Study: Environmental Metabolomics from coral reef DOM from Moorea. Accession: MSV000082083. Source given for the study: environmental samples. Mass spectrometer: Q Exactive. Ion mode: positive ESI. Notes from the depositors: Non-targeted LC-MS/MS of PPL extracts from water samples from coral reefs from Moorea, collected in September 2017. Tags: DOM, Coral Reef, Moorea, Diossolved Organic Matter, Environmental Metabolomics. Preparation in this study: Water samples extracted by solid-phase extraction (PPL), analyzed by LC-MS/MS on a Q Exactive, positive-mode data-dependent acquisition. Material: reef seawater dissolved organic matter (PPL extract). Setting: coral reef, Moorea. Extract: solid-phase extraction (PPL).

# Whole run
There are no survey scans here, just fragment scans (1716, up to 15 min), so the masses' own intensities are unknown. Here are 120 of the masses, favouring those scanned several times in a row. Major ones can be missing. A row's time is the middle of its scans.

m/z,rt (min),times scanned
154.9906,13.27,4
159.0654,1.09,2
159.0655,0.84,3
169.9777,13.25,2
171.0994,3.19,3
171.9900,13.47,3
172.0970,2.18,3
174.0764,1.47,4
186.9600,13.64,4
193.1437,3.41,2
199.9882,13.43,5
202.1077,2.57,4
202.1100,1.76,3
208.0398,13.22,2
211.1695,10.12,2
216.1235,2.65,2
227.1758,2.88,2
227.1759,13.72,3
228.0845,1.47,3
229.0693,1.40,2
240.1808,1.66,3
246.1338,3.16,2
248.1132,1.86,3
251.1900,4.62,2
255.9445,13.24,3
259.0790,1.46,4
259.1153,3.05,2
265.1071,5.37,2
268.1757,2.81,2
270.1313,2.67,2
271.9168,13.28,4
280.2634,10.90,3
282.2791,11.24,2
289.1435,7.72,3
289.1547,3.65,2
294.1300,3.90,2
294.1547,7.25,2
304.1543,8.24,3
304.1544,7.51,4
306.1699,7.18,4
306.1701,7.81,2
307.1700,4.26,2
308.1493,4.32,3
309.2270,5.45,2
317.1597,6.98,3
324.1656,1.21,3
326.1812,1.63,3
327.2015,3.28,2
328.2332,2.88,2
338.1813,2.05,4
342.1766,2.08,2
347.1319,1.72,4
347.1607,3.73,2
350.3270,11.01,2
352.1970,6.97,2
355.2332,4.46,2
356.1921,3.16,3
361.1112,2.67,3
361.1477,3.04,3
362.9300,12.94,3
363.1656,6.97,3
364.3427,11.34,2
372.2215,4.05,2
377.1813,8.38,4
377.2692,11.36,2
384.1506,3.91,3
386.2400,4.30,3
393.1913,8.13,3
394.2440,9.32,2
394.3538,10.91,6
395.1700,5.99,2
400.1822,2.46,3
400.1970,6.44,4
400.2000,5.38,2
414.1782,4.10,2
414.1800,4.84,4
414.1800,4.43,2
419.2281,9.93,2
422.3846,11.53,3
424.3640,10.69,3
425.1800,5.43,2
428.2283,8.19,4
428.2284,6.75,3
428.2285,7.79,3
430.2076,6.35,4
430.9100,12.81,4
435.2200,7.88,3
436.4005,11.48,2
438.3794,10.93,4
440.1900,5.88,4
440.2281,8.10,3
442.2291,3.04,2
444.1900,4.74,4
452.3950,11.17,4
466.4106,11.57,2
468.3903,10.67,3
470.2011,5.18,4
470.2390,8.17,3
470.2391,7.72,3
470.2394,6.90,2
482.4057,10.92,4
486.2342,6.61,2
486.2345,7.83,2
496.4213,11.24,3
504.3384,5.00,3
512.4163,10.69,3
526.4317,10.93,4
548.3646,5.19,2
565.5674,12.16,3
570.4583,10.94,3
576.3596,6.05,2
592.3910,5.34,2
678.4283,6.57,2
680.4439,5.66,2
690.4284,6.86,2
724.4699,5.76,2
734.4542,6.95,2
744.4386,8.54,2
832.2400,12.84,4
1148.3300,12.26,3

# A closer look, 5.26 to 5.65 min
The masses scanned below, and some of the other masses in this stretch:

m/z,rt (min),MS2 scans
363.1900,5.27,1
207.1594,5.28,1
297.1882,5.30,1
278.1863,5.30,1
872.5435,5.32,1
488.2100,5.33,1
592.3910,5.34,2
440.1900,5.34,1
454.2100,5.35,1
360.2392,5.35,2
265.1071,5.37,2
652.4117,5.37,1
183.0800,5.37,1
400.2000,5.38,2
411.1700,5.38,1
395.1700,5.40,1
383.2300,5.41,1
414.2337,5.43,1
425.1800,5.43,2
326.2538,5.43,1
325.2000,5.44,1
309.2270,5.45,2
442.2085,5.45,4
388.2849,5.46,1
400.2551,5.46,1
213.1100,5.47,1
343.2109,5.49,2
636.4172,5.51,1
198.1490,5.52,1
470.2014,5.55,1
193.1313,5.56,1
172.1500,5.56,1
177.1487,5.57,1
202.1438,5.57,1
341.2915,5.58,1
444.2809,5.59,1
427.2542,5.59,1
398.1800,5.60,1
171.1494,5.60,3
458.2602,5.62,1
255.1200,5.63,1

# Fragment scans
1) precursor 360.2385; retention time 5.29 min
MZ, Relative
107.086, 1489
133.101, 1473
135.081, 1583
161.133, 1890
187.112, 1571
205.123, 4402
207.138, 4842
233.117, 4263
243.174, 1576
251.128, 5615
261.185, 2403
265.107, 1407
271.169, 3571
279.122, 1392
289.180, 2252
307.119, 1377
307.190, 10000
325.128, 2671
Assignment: Ion C18H34NO6+, likely [M+NH4]+ of C18H30O6; structure open. Estimated probability 0.90.
Fragment ions: 107.086: C8H11+; 133.101: C10H13+; 135.081: C9H11O+; 161.133: C12H17+; 187.112: C13H15O+; 243.174: C17H23O+; 261.185: C17H25O2+; 271.169: C18H23O2+; 289.180: C18H25O3+; 307.190: C18H27O4+

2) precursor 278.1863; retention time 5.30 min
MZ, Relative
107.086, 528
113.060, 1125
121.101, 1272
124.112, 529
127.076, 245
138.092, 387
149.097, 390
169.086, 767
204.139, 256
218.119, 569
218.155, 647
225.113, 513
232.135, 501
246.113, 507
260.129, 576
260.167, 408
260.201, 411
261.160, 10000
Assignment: Composition C15H24N3O2+; not identified further. Estimated probability 0.98.
Fragment ions: 107.086: C8H11+; 113.060: C6H9O2+; 121.101: C9H13+; 124.112: C8H14N+; 218.119: C13H16NO2+; 218.155: C14H20NO+; 261.160: C15H21N2O2+

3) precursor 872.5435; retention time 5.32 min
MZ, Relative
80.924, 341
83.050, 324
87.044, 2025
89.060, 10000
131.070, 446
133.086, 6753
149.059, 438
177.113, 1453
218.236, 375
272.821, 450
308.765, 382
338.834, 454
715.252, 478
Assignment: [M+NH4]+ of C38H78O20, probably OCCOCCOCCOCCOCCOCCOCCOCCOCCOCCOCCOCCOCCOCCOCCOCCOCCOCCOCCO. Estimated probability 0.72.
Fragment ions: 87.044: C4H7O2+; 89.060: C4H9O2+; 131.070: C6H11O3+; 133.086: C6H13O3+; 149.059: C9H9O2+; 177.113: C8H17O4+
Structure candidates for C38H78O20 [M+NH4]+, most likely first: OCCOCCOCCOCCOCCOCCOCCOCCOCCOCCOCCOCCOCCOCCOCCOCCOCCOCCOCCO (0.72); none of these (0.28)

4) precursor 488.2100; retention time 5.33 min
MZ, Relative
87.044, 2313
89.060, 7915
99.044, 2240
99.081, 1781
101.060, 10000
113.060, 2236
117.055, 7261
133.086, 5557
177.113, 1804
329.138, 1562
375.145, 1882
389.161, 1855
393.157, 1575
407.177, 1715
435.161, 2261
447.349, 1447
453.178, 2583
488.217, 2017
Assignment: Fragments with one fitting formula: 133.086 C6H13O3+, 117.055 C5H9O3+, 113.060 C6H9O2+, 101.060 C5H9O2+, 99.081 C6H11O+, 99.044 C5H7O2+, 89.060 C4H9O2+, 87.044 C4H7O2+. Possible markers: 133.086 (polyethylene glycol unit), 89.060 (polyethylene glycol unit).

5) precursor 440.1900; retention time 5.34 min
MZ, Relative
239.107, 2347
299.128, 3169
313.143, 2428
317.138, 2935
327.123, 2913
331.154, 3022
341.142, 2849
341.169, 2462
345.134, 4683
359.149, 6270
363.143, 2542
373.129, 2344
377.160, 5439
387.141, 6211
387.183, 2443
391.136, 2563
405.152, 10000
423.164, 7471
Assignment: Ion C21H30NO9+, likely [M+NH4]+ of C21H26O9; structure open. Estimated probability 0.96.
Fragment ions: 239.107: C16H15O2+; 299.128: C18H19O4+; 313.143: C19H21O4+; 317.138: C18H21O5+; 327.123: C19H19O5+; 331.154: C19H23O5+; 345.134: C19H21O6+; 359.149: C20H23O6+; 363.143: C19H23O7+; 373.129: C20H21O7+; 377.160: C20H25O7+; 423.164: C21H27O9+

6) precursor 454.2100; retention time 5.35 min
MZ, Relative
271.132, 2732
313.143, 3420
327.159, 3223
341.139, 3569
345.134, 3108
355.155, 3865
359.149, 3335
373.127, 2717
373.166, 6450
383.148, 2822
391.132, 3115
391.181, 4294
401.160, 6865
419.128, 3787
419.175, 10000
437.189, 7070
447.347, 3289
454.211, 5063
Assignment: Not annotated.

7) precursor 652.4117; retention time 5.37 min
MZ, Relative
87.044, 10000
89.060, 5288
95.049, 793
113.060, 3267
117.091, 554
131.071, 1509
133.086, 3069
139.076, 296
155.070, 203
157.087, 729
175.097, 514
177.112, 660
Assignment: Tentatively HO-PEG14-OH, OCCOCCOCCOCCOCCOCCOCCOCCOCCOCCOCCOCCOCCOCCO (C28H58O15, [M+NH4]+). Estimated probability 0.68.
Fragment ions: 87.044: C4H7O2+; 89.060: C4H9O2+; 95.049: C6H7O+; 113.060: C6H9O2+; 117.091: C6H13O2+; 131.071: C6H11O3+; 133.086: C6H13O3+; 157.087: C8H13O3+; 175.097: C8H15O4+; 177.112: C8H17O4+
Structure candidates for C28H58O15 [M+NH4]+, most likely first: HO-PEG14-OH, OCCOCCOCCOCCOCCOCCOCCOCCOCCOCCOCCOCCOCCOCCO (0.68); none of these (0.32)

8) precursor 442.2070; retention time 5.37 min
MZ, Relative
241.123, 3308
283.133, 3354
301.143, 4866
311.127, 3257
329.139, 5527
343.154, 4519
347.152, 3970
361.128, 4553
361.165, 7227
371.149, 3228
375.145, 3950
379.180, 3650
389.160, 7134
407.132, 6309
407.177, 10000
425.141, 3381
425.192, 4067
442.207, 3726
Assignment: Ion C21H32NO9+, likely [M+NH4]+ of C21H28O9; structure open. Estimated probability 0.95.
Fragment ions: 241.123: C16H17O2+; 283.133: C18H19O3+; 301.143: C18H21O4+; 311.127: C19H19O4+; 329.139: C19H21O5+; 343.154: C20H23O5+; 361.128: C19H21O7+; 361.165: C20H25O6+; 371.149: C21H23O6+; 375.145: C20H23O7+; 389.160: C21H25O7+; 442.207: C21H32NO9+ (precursor)

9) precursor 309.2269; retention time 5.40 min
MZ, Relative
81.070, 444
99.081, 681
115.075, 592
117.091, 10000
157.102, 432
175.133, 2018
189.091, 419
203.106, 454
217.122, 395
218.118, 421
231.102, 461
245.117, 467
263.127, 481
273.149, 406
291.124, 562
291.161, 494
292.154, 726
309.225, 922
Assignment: Ion C15H33O6+, likely [M+H]+ of C15H32O6; structure open. A better scan would help confirm this. Estimated probability 0.91.
Fragment ions: 81.070: C6H9+; 99.081: C6H11O+; 115.075: C6H11O2+; 117.091: C6H13O2+; 157.102: C12H13+; 175.133: C9H19O3+; 309.225: C15H33O6+ (precursor)

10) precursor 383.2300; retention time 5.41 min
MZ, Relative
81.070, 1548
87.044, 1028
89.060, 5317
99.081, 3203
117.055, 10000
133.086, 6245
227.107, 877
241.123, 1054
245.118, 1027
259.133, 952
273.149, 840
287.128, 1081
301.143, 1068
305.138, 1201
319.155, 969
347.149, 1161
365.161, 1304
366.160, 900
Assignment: Fragments with one fitting formula: 133.086 C6H13O3+, 117.055 C5H9O3+, 99.081 C6H11O+, 89.060 C4H9O2+, 87.044 C4H7O2+, 81.070 C6H9+. Possible markers: 133.086 (polyethylene glycol unit), 89.060 (polyethylene glycol unit).

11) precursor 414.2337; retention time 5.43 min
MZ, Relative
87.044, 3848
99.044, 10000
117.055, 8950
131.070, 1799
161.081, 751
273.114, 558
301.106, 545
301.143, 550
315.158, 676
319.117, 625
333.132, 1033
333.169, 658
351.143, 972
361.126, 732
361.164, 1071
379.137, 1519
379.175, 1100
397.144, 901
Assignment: Ion C17H36NO10+, likely [M+NH4]+ of C17H32O10; structure open. A better scan would help confirm this. Estimated probability 0.83.
Fragment ions: 87.044: C4H7O2+; 99.044: C5H7O2+; 117.055: C5H9O3+; 131.070: C6H11O3+; 161.081: C7H13O4+

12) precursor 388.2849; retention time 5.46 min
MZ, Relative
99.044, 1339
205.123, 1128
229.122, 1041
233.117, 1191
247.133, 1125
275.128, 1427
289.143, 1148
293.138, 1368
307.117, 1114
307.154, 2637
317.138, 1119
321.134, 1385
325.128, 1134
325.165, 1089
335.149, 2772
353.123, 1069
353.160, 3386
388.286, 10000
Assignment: Best ion formula, uncertain: C24H38NO3+. A better scan would help confirm this.

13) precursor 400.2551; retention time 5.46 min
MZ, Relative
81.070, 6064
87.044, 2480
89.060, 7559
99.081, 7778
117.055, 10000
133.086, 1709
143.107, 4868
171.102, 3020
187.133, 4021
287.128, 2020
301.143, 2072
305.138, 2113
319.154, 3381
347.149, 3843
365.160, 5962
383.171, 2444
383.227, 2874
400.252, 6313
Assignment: Ranked ion formulas (unconfirmed): C17H38NO9+ 0.21. Fragments with one fitting formula: 171.102 C9H15O3+, 143.107 C8H15O2+, 133.086 C6H13O3+, 117.055 C5H9O3+, 99.081 C6H11O+, 89.060 C4H9O2+, 87.044 C4H7O2+, 81.070 C6H9+. Possible markers: 133.086 (polyethylene glycol unit), 89.060 (polyethylene glycol unit).

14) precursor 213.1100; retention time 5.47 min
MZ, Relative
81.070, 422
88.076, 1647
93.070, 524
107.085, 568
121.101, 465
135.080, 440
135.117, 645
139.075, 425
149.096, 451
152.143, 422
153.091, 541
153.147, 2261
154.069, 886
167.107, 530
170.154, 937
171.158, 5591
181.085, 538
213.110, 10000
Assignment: Fragments with one fitting formula: 135.080 C9H11O+, 121.101 C9H13+, 88.076 C4H10NO+.

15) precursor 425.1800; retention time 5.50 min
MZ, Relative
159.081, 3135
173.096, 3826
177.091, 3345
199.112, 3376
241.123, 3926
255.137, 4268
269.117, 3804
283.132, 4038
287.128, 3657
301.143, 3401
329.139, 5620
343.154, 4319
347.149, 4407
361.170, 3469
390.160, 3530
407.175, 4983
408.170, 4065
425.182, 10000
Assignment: Ion C21H29O9+, likely [M+H]+ of C21H28O9; structure open. Estimated probability 0.92.
Fragment ions: 159.081: C11H11O+; 173.096: C12H13O+; 177.091: C11H13O2+; 199.112: C14H15O+; 241.123: C16H17O2+; 255.137: C17H19O2+; 283.132: C18H19O3+; 287.128: C17H19O4+; 301.143: C18H21O4+; 329.139: C19H21O5+; 343.154: C20H23O5+; 347.149: C19H23O6+; 425.182: C21H29O9+ (precursor)

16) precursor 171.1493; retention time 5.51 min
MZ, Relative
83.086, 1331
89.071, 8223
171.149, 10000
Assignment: Ion C9H19N2O+, likely [M+H]+ of C9H18N2O; structure open. Estimated probability 0.93.
Fragment ions: 83.086: C6H11+; 89.071: C3H9N2O+; 171.149: C9H19N2O+ (precursor)
Structure candidates for C9H18N2O [M+H]+, most likely first: 2-amino-N-cyclohexylpropanamide, CC(N)C(=O)NC1CCCCC1 (0.08); 2-(methylamino)-N-(1-methylcyclopentyl)acetamide, CNCC(=O)NC1(C)CCCC1 (0.04); 1-Cyclohexyl-3-ethylurea, CCNC(=O)NC1CCCCC1 (0.04); none of these (0.84)

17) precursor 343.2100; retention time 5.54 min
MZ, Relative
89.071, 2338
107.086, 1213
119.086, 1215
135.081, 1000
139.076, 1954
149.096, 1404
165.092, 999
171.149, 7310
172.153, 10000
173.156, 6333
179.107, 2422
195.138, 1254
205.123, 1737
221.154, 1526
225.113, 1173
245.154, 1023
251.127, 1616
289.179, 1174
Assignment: Losses from the precursor: 3 H2O to 289.179. Fragments with one fitting formula: 171.149 C9H19N2O+, 149.096 C10H13O+, 139.076 C8H11O2+, 135.081 C9H11O+, 119.086 C9H11+, 107.086 C8H11+, 89.071 C3H9N2O+.

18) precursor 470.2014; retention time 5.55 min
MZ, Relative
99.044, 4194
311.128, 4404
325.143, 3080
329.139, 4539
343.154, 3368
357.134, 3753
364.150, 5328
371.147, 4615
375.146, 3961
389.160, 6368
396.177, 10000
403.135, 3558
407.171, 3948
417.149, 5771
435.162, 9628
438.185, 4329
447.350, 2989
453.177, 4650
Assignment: Composition C22H32NO10+; not identified further. A better scan would help confirm this. Estimated probability 0.91.
Fragment ions: 99.044: C5H7O2+; 311.128: C19H19O4+; 325.143: C20H21O4+; 329.139: C19H21O5+; 343.154: C20H23O5+; 357.134: C20H21O6+; 389.160: C21H25O7+; 407.171: C21H27O8+; 453.177: C22H29O10+

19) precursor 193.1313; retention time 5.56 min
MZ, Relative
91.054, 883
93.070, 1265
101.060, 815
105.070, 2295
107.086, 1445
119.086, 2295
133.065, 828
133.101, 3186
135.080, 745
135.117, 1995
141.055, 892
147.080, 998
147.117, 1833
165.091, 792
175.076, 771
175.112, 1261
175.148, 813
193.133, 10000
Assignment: No annotation.

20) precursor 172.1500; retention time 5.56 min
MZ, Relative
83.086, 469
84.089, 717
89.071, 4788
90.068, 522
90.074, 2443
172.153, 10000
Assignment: No confident match or formula.

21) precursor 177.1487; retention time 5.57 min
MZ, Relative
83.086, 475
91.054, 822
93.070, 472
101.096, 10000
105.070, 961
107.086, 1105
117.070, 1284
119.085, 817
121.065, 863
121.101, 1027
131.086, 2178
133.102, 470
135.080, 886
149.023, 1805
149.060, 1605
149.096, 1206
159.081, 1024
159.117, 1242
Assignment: Ion C9H21O3+, likely [M+H]+ of C9H20O3; structure open.

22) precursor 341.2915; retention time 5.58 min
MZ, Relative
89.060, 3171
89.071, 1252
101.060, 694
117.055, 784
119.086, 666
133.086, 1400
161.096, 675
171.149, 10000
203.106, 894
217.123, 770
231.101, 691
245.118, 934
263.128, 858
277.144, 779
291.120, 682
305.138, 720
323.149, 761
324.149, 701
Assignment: Best ion formula, uncertain: C18H37N4O2+. A better scan would help confirm this. Estimated probability 0.87.
Fragment ions: 89.071: C3H9N2O+; 101.060: C5H9O2+; 119.086: C9H11+; 161.096: C11H13O+; 171.149: C9H19N2O+

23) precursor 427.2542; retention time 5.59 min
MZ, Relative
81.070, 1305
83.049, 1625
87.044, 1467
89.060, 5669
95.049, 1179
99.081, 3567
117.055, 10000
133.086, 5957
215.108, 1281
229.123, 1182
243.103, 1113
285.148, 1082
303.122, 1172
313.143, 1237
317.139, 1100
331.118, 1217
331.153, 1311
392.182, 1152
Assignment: Ion C19H39O10+, likely [M+H]+ of C19H38O10; structure open. Estimated probability 0.88.
Fragment ions: 81.070: C6H9+; 83.049: C5H7O+; 87.044: C4H7O2+; 89.060: C4H9O2+; 95.049: C6H7O+; 99.081: C6H11O+; 117.055: C5H9O3+; 133.086: C6H13O3+; 215.108: C14H15O2+; 229.123: C15H17O2+

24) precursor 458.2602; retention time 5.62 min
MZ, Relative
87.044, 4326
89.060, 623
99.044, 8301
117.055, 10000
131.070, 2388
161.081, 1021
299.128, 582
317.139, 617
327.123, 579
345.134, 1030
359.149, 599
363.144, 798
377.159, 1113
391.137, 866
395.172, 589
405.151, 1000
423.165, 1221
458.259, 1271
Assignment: Ion C19H40NO11+, likely [M+NH4]+ of C19H36O11; structure open. Estimated probability 0.92. Class: Carboxylic acids and derivatives.
Fragment ions: 87.044: C4H7O2+; 89.060: C4H9O2+; 99.044: C5H7O2+; 117.055: C5H9O3+; 131.070: C6H11O3+; 161.081: C7H13O4+; 458.259: C19H40NO11+ (precursor)
Structure candidates for C19H36O11 [M+NH4]+, most likely first: COC(=O)CCOCCOCCOCCOCCOCCOCCOCCC(=O)O (0.22); COC(=O)CCOCCOCCOCCOCCOCCOCCOCC(=O)OC (0.14); none of these (0.64)

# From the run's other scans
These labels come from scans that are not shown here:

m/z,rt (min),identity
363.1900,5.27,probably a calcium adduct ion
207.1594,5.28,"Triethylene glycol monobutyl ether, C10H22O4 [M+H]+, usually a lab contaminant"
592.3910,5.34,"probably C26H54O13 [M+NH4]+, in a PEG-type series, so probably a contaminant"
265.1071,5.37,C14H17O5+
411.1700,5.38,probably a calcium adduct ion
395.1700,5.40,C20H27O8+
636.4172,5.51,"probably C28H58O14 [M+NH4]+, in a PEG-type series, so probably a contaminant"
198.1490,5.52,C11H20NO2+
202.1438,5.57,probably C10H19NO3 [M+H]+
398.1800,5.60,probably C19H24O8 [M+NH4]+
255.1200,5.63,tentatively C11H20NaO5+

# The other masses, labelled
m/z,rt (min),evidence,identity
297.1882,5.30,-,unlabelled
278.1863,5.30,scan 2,C15H24N3O2+
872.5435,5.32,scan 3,"likely OCCOCCOCCOCCOCCOCCOCCOCCOCCOCCOCCOCCOCCOCCOCCOCCOCCOCCOCCO, C38H78O20 [M+NH4]+, usually a lab contaminant"
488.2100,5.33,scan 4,unlabelled
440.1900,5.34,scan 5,probably C21H26O9 [M+NH4]+
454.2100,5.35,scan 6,unlabelled
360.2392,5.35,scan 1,probably C18H30O6 [M+NH4]+
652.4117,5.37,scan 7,"tentatively HO-PEG14-OH, C28H58O15 [M+NH4]+, usually a lab contaminant"
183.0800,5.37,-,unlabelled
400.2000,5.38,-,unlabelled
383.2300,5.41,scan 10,unlabelled
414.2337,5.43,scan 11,probably C17H32O10 [M+NH4]+
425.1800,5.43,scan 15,probably C21H28O9 [M+H]+
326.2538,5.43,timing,probably [M+NH4]+ of the molecule that gives 309.2270 (C15H32O6)
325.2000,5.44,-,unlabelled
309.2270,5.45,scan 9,probably C15H32O6 [M+H]+
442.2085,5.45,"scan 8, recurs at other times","probably C21H28O9 [M+NH4]+ (perhaps background, or a peak's tail)"
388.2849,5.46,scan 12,tentatively C24H38NO3+
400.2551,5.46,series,"likely an ethoxylated polymer, in a series with steps of C2H4O"
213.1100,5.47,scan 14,unlabelled
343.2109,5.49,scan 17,unlabelled
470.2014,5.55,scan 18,probably C22H32NO10+
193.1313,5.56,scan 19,unlabelled
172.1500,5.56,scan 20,unlabelled
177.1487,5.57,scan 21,probably C9H20O3 [M+H]+
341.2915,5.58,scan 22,tentatively C18H37N4O2+
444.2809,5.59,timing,probably [M+NH4]+ of the molecule that gives 427.2542 (C19H38O10)
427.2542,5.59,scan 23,probably C19H38O10 [M+H]+
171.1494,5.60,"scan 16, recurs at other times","probably C9H18N2O [M+H]+ (perhaps background, or a peak's tail)"
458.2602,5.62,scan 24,probably C19H36O11 [M+NH4]+

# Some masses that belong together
- At 5.45 min, 2 masses probably come from one molecule, C15H32O6: 309.2270 [M+H]+ and 326.2538 [M+NH4]+.
- At 5.59 min, 2 masses probably come from one molecule, C19H38O10: 427.2542 [M+H]+ and 444.2809 [M+NH4]+.